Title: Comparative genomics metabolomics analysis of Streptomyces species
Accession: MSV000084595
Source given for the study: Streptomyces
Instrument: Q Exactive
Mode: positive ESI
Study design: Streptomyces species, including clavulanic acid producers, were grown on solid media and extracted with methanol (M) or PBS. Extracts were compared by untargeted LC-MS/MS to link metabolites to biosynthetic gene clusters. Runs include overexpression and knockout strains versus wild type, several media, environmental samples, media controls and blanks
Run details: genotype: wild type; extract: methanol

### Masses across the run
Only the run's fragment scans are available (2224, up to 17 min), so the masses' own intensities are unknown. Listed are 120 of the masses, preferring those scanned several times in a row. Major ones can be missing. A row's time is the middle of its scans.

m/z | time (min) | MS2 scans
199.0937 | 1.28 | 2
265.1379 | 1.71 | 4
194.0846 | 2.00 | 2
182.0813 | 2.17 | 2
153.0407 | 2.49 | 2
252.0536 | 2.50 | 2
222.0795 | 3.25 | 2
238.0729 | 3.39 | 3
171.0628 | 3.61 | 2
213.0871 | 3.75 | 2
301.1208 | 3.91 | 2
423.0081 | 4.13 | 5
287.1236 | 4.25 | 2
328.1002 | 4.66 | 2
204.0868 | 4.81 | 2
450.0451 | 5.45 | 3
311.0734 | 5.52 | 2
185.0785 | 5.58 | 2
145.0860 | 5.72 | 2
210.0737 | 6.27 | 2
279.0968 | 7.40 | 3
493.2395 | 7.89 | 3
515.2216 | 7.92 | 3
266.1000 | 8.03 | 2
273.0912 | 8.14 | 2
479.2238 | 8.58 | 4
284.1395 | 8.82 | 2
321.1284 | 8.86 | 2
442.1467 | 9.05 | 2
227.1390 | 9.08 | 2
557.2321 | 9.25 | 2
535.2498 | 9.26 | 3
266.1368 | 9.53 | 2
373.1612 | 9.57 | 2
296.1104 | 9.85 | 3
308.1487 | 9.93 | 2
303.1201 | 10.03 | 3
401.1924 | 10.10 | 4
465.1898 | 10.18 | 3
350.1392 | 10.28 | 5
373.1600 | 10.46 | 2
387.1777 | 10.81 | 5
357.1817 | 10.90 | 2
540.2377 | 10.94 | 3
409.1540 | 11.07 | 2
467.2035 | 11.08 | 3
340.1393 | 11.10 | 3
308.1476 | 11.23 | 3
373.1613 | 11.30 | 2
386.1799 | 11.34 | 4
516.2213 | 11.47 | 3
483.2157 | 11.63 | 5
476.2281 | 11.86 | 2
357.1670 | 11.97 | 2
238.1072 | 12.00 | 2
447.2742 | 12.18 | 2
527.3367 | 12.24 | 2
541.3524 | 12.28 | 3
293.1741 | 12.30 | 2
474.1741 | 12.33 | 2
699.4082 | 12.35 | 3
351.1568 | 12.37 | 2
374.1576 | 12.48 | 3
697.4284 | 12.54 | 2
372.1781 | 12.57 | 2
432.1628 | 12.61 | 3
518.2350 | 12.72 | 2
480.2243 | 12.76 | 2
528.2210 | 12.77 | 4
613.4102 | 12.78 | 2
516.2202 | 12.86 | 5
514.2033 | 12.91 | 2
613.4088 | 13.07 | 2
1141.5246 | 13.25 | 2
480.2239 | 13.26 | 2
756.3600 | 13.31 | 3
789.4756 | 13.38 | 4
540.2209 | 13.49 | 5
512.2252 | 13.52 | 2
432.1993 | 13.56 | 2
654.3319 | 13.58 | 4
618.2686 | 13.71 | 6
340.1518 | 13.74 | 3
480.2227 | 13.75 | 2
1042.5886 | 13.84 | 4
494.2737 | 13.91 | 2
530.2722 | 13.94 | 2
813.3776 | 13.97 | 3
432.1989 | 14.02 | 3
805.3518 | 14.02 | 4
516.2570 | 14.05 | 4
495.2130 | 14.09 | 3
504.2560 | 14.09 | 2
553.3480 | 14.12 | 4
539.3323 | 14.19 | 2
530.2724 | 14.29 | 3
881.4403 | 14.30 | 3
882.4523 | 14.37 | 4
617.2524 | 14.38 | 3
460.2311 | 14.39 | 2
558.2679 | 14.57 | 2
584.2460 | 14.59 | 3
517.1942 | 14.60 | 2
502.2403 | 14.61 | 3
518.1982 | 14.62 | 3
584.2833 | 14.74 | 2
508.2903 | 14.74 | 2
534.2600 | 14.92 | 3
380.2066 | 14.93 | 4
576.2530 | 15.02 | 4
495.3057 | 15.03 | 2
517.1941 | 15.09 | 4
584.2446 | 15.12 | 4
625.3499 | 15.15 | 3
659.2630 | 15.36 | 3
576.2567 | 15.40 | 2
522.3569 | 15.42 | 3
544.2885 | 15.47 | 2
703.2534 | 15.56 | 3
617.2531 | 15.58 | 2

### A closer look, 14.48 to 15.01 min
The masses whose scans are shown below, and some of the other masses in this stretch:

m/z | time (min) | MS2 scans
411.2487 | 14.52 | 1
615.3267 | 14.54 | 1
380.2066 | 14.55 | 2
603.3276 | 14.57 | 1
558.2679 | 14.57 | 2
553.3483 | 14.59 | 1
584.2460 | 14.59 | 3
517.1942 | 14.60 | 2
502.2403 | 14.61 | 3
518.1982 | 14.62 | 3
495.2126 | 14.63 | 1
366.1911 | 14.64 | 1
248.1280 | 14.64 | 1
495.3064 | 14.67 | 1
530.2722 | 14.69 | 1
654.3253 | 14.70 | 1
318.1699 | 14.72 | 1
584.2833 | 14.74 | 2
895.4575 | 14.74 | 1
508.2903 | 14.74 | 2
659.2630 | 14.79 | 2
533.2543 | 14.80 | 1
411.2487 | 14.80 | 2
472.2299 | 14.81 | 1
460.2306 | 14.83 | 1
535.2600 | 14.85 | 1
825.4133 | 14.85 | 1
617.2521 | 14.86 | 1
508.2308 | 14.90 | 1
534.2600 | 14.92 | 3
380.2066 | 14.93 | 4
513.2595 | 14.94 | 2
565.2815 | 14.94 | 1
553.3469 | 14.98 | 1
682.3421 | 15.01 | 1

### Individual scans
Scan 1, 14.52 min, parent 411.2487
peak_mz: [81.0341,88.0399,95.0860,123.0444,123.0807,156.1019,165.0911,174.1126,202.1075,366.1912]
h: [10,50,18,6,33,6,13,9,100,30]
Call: Mass differences fit C2H7N to 366.1912. Formula candidates: C21H35N2O6+ 0.77. Under C21H35N2O6+: peaks explained: 366.1912 C19H28NO6+, 202.1075 C9H16NO4+, 174.1126 C8H16NO3+, 165.0911 C10H13O2+, 156.1019 C8H14NO2+, 123.0807 C8H11O+, 123.0444 C7H7O2+, 95.0860 C7H11+, 88.0399 C3H6NO2+, 81.0341 C5H5O+.

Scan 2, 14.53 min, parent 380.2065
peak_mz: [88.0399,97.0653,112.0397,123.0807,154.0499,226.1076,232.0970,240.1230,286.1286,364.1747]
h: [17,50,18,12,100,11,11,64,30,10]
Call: Likely formula C20H29NO6 ([M+H]+, ion C20H30NO6+). (p = 0.91).
Peak assignments:
286.1286 C13H20NO6+ loss of C7H10
240.1230 C12H18NO4+ loss of C8H12O2
232.0970 C13H14NO3+ loss of C7H16O3
226.1076 C11H16NO4+ loss of C9H14O2
154.0499 C7H8NO3+
123.0807 C8H11O+
112.0397 C5H6NO2+
97.0653 C6H9O+
88.0399 C3H6NO2+

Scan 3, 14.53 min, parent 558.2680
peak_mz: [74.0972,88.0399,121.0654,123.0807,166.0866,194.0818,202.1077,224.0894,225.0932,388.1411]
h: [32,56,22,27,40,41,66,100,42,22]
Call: Low-mass fragments fit 123.0807 C8H11O+, 121.0654 C8H9O+, 88.0399 C3H6NO2+, 74.0972 C4H12N+.

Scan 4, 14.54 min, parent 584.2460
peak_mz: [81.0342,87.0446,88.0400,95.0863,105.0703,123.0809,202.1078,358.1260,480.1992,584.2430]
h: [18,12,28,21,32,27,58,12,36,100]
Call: Low-mass fragments fit 123.0809 C8H11O+, 105.0703 C8H9+, 95.0863 C7H11+, 88.0400 C3H6NO2+, 87.0446 C4H7O2+, 81.0342 C5H5O+. Formula candidates: C29H39NNaO10+ 0.11.

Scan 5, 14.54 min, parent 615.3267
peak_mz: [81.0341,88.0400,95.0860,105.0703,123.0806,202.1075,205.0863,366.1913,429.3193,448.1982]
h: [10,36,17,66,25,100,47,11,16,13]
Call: Low-mass fragments fit 123.0806 C8H11O+, 105.0703 C8H9+, 95.0860 C7H11+, 88.0400 C3H6NO2+, 81.0341 C5H5O+. Formula candidates: C33H47N2O9+ 0.08.

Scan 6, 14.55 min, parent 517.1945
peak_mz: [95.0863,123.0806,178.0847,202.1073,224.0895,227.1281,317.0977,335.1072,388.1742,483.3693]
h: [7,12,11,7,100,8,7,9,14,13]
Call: Low-mass fragments fit 123.0806 C8H11O+, 95.0863 C7H11+. Formula candidates: C27H30N2NaO7+ 0.12.

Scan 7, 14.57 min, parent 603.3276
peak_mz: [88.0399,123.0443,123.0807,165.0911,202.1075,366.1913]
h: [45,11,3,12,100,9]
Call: Low-mass fragments fit 123.0443 C7H7O2+, 88.0399 C3H6NO2+. Formula candidates: C32H47N2O9+ 0.48.

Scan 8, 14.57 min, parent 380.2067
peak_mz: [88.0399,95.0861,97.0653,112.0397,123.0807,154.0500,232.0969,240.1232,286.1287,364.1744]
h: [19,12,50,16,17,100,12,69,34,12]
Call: Likely formula C20H29NO6 ([M+H]+, ion C20H30NO6+). (p = 0.91).
Peak assignments:
286.1287 C13H20NO6+ loss of C7H10
240.1232 C12H18NO4+ loss of C8H12O2
232.0969 C13H14NO3+ loss of C7H16O3
154.0500 C7H8NO3+
123.0807 C8H11O+
112.0397 C5H6NO2+
97.0653 C6H9O+
95.0861 C7H11+
88.0399 C3H6NO2+

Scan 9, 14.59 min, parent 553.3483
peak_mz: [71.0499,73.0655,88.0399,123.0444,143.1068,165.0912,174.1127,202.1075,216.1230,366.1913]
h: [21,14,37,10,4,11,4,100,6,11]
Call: Low-mass fragments fit 123.0444 C7H7O2+, 88.0399 C3H6NO2+. Formula candidates: C29H49N2O8+ 0.49.

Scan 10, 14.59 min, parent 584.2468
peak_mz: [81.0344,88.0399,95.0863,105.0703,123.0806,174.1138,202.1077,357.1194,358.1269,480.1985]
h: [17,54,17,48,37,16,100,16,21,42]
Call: Low-mass fragments fit 123.0806 C8H11O+, 105.0703 C8H9+, 88.0399 C3H6NO2+.

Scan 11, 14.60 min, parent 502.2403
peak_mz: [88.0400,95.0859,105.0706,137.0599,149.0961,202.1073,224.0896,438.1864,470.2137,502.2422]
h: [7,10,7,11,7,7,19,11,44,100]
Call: Low-mass fragments fit 149.0961 C10H13O+, 105.0706 C8H9+, 95.0859 C7H11+, 88.0400 C3H6NO2+.

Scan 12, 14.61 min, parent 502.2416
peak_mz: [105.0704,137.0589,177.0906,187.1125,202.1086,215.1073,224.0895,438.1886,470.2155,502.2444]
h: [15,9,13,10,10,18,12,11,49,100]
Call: Mass differences fit CH4O to 470.2155. Low-mass fragments fit 105.0704 C8H9+.

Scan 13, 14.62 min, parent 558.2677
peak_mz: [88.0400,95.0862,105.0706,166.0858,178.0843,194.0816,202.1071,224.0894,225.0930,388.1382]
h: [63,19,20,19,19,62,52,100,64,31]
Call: Low-mass fragments fit 105.0706 C8H9+, 95.0862 C7H11+, 88.0400 C3H6NO2+.

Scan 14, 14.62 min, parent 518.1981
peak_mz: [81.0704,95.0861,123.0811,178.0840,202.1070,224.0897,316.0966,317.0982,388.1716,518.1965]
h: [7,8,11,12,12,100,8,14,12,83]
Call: Low-mass fragments fit 123.0811 C8H11O+, 95.0861 C7H11+, 81.0704 C6H9+.

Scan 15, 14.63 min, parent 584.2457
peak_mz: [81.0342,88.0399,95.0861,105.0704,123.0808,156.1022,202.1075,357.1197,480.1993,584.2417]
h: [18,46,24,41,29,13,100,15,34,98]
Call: Low-mass fragments fit 156.1022 C8H14NO2+, 123.0808 C8H11O+, 105.0704 C8H9+, 95.0861 C7H11+, 88.0399 C3H6NO2+. Formula candidates: C24H43NO13P+ 0.12.

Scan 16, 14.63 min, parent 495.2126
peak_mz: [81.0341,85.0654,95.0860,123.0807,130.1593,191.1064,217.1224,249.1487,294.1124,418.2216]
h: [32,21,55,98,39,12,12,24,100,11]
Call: Ion formula probably C27H31N2O7+. (p = 0.79).
Peak assignments:
294.1124 C18H16NO3+
249.1487 C15H21O3+
217.1224 C14H17O2+
191.1064 C12H15O2+
130.1593 C8H20N+
123.0807 C8H11O+
95.0860 C7H11+
85.0654 C5H9O+
81.0341 C5H5O+

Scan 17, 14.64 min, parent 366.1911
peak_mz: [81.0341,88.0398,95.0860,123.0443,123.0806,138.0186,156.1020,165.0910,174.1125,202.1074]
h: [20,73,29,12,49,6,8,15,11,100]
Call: Tentatively Harzianic acid, CCCC=CC=CC(O)=C1C(=O)C(CC(O)(C(=O)O)C(C)C)N(C)C1=O (C19H27NO6, [M+H]+). (p = 0.54).
Peak assignments:
202.1074 C9H16NO4+ loss of C10H12O2
174.1125 C8H16NO3+ loss of C11H12O3
165.0910 C10H13O2+
156.1020 C8H14NO2+
138.0186 C6H4NO3+
123.0806 C8H11O+
123.0443 C7H7O2+
95.0860 C7H11+
88.0398 C3H6NO2+
81.0341 C5H5O+
Structure candidates for C19H27NO6 [M+H]+, most likely first:
Harzianic acid, CCCC=CC=CC(O)=C1C(=O)C(CC(O)(C(=O)O)C(C)C)N(C)C1=O (0.54)
something else (0.46)

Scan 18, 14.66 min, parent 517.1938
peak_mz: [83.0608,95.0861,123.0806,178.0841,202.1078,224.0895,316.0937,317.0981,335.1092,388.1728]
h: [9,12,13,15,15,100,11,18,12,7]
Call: Ion formula probably C27H30N2NaO7+. Another ion of the same compound would help confirm this. (p = 0.75).
Peak assignments:
224.0895 C9H15NNaO4+
202.1078 C9H16NO4+
178.0841 C8H13NNaO2+
123.0806 C8H11O+
95.0861 C7H11+
83.0608 C4H7N2+

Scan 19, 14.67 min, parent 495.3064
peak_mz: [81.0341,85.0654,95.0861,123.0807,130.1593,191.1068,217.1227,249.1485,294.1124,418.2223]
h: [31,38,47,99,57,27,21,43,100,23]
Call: Low-mass fragments fit 130.1593 C8H20N+, 123.0807 C8H11O+, 95.0861 C7H11+, 85.0654 C5H9O+, 81.0341 C5H5O+. Formula candidates: C26H43N2O7+ 0.47.

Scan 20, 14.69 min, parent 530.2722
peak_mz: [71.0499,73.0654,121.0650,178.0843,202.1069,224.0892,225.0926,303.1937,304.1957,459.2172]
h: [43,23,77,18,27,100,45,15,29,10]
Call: Ion formula probably C27H41NNaO8+. Another ion of the same compound would help confirm this. (p = 0.75).
Peak assignments:
303.1937 C17H28NaO3+
224.0892 C9H15NNaO4+
202.1069 C9H16NO4+
178.0843 C8H13NNaO2+
121.0650 C8H9O+
73.0654 C4H9O+
71.0499 C4H7O+

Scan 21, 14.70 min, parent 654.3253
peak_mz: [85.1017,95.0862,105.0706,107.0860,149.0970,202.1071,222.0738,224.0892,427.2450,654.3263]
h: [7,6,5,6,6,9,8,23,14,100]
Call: Low-mass fragments fit 107.0860 C8H11+, 105.0706 C8H9+, 95.0862 C7H11+, 85.1017 C6H13+.

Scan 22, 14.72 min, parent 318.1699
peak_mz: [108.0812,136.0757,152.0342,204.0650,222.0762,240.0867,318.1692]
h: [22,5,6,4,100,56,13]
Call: Ion formula C18H24NO4+; adduct and structure open. (p = 0.99).
Peak assignments:
318.1692 C18H24NO4+ precursor
222.0762 C11H12NO4+ loss of C7H12
152.0342 C7H6NO3+ loss of C11H18O
136.0757 C8H10NO+ loss of C10H14O3
108.0812 C7H10N+

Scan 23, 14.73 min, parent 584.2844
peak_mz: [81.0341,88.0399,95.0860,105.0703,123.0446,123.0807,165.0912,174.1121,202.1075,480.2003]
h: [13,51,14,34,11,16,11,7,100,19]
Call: Low-mass fragments fit 123.0807 C8H11O+, 123.0446 C7H7O2+, 105.0703 C8H9+, 95.0860 C7H11+, 88.0399 C3H6NO2+, 81.0341 C5H5O+. Formula candidates: C25H47NO12P+ 0.08.

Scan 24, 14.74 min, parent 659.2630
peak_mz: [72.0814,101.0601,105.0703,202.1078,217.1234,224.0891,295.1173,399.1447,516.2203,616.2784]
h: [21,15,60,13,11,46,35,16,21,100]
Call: Low-mass fragments fit 105.0703 C8H9+, 101.0601 C5H9O2+, 72.0814 C4H10N+.

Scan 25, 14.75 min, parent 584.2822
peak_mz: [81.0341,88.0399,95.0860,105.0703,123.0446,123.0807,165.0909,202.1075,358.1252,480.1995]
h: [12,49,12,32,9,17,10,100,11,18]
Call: Low-mass fragments fit 123.0807 C8H11O+, 123.0446 C7H7O2+, 105.0703 C8H9+, 95.0860 C7H11+, 88.0399 C3H6NO2+, 81.0341 C5H5O+. Formula candidates: C27H42N3O11+ 0.13.

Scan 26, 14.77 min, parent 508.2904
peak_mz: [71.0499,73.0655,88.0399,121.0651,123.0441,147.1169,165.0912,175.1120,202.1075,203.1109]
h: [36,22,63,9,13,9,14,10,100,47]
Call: Ion formula probably C27H42NO8+. (p = 0.77).
Peak assignments:
202.1075 C9H16NO4+
175.1120 C12H15O+
165.0912 C10H13O2+
147.1169 C11H15+
123.0441 C7H7O2+
121.0651 C8H9O+
88.0399 C3H6NO2+
73.0655 C4H9O+
71.0499 C4H7O+

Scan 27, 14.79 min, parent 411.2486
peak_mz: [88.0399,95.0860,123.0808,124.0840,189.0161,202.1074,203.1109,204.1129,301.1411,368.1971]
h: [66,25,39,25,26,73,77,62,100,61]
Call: Low-mass fragments fit 123.0808 C8H11O+, 95.0860 C7H11+, 88.0399 C3H6NO2+.

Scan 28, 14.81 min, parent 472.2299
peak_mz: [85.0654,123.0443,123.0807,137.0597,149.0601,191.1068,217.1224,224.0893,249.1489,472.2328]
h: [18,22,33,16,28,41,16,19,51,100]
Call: Low-mass fragments fit 123.0807 C8H11O+, 123.0443 C7H7O2+, 85.0654 C5H9O+. Formula candidates: C19H39NO10P+ 0.08.

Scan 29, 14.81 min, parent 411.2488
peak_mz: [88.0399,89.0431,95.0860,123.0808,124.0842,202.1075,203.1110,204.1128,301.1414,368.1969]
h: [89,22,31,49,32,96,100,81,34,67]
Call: Low-mass fragments fit 123.0808 C8H11O+, 95.0860 C7H11+, 88.0399 C3H6NO2+.

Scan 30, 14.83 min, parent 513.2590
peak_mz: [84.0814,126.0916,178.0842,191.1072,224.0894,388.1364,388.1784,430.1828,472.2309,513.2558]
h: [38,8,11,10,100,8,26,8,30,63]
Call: Low-mass fragments fit 126.0916 C7H12NO+, 84.0814 C5H10N+.

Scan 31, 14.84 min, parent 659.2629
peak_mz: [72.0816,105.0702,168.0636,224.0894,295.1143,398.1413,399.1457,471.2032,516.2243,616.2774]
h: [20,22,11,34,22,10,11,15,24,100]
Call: Low-mass fragments fit 105.0702 C8H9+.

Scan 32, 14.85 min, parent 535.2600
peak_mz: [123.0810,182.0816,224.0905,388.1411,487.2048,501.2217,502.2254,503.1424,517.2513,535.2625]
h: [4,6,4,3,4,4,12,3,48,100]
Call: Mass differences fit H2O to 517.2513. Low-mass fragments fit 123.0810 C8H11O+.

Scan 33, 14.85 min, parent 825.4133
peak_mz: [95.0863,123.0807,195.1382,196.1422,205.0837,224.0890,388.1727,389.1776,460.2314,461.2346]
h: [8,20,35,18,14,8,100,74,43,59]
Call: Low-mass fragments fit 123.0807 C8H11O+, 95.0863 C7H11+.

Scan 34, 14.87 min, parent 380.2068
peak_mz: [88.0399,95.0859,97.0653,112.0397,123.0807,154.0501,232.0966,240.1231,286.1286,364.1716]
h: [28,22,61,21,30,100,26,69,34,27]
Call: Likely formula C20H29NO6 ([M+H]+, ion C20H30NO6+). (p = 0.90).
Peak assignments:
286.1286 C13H20NO6+ loss of C7H10
240.1231 C12H18NO4+ loss of C8H12O2
232.0966 C13H14NO3+ loss of C7H16O3
154.0501 C7H8NO3+
123.0807 C8H11O+
112.0397 C5H6NO2+
97.0653 C6H9O+
95.0859 C7H11+
88.0399 C3H6NO2+

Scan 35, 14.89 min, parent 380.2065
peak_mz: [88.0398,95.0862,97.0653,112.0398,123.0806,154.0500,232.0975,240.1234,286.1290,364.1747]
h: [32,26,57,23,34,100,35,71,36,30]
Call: Likely formula C20H29NO6 ([M+H]+, ion C20H30NO6+). (p = 0.90).
Peak assignments:
286.1290 C13H20NO6+ loss of C7H10
240.1234 C12H18NO4+ loss of C8H12O2
232.0975 C13H14NO3+ loss of C7H16O3
154.0500 C7H8NO3+
123.0806 C8H11O+
112.0398 C5H6NO2+
97.0653 C6H9O+
95.0862 C7H11+
88.0398 C3H6NO2+

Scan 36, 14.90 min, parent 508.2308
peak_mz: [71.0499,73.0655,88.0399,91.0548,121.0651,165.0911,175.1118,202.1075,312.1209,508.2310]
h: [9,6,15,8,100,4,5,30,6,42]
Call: Low-mass fragments fit 121.0651 C8H9O+, 91.0548 C7H7+, 88.0399 C3H6NO2+, 73.0655 C4H9O+. Formula candidates: C27H35NNaO7+ 0.30.

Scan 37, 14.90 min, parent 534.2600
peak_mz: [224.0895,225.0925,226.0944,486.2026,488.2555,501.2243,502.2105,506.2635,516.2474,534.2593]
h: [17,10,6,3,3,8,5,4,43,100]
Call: Ion formula probably C30H36N3O6+.

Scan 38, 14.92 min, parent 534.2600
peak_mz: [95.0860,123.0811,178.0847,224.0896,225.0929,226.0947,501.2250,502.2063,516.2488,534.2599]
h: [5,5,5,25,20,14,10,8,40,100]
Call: Ion formula probably C30H36N3O6+. (p = 0.51).
Peak assignments:
534.2599 C30H36N3O6+ precursor
516.2488 C30H34N3O5+ loss of H2O
226.0947 C10H14N2O4+•
123.0811 C8H11O+
95.0860 C7H11+

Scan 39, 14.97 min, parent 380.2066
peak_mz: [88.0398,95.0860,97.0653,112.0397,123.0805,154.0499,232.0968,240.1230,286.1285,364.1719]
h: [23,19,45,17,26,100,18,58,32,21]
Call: Likely formula C20H29NO6 ([M+H]+, ion C20H30NO6+). (p = 0.91).
Peak assignments:
286.1285 C13H20NO6+ loss of C7H10
240.1230 C12H18NO4+ loss of C8H12O2
232.0968 C13H14NO3+ loss of C7H16O3
154.0499 C7H8NO3+
123.0805 C8H11O+
112.0397 C5H6NO2+
97.0653 C6H9O+
95.0860 C7H11+
88.0398 C3H6NO2+

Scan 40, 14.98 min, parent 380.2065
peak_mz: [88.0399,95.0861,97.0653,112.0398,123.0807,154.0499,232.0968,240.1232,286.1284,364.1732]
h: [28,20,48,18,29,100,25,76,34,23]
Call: Likely formula C20H29NO6 ([M+H]+, ion C20H30NO6+). (p = 0.90).
Peak assignments:
286.1284 C13H20NO6+ loss of C7H10
240.1232 C12H18NO4+ loss of C8H12O2
232.0968 C13H14NO3+ loss of C7H16O3
154.0499 C7H8NO3+
123.0807 C8H11O+
112.0398 C5H6NO2+
97.0653 C6H9O+
95.0861 C7H11+
88.0399 C3H6NO2+

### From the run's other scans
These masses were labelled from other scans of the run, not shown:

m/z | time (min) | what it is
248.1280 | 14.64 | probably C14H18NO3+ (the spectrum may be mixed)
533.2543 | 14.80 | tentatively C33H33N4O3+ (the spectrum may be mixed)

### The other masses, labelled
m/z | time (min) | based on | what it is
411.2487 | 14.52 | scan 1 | unknown
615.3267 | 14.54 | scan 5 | unknown
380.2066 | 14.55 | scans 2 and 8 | probably C20H29NO6 [M+H]+
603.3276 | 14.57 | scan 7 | unknown
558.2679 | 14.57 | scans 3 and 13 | unknown
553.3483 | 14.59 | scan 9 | unknown
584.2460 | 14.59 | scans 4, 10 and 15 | unknown
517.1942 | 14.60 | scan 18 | tentatively C27H30N2NaO7+
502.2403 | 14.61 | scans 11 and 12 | unknown
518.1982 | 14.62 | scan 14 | unknown
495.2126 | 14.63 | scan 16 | tentatively C27H31N2O7+
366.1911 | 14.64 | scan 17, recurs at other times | tentatively Harzianic acid, C19H27NO6 [M+H]+ (perhaps background, or a peak's tail)
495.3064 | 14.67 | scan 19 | unknown
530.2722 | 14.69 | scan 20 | tentatively C27H41NNaO8+
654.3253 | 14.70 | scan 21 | unknown
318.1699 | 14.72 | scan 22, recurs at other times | C18H24NO4+ (perhaps background, or a peak's tail)
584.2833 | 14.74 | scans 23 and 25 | unknown
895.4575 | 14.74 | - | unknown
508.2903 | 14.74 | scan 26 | tentatively C27H42NO8+
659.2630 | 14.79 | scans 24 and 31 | unknown
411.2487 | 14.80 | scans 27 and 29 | unknown
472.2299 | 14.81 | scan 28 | unknown
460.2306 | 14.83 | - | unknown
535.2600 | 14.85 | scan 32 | unknown
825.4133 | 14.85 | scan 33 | unknown
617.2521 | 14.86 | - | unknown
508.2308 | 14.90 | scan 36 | unknown
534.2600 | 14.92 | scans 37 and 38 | tentatively C30H36N3O6+
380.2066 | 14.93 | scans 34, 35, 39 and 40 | probably C20H29NO6 [M+H]+
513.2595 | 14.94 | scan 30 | unknown
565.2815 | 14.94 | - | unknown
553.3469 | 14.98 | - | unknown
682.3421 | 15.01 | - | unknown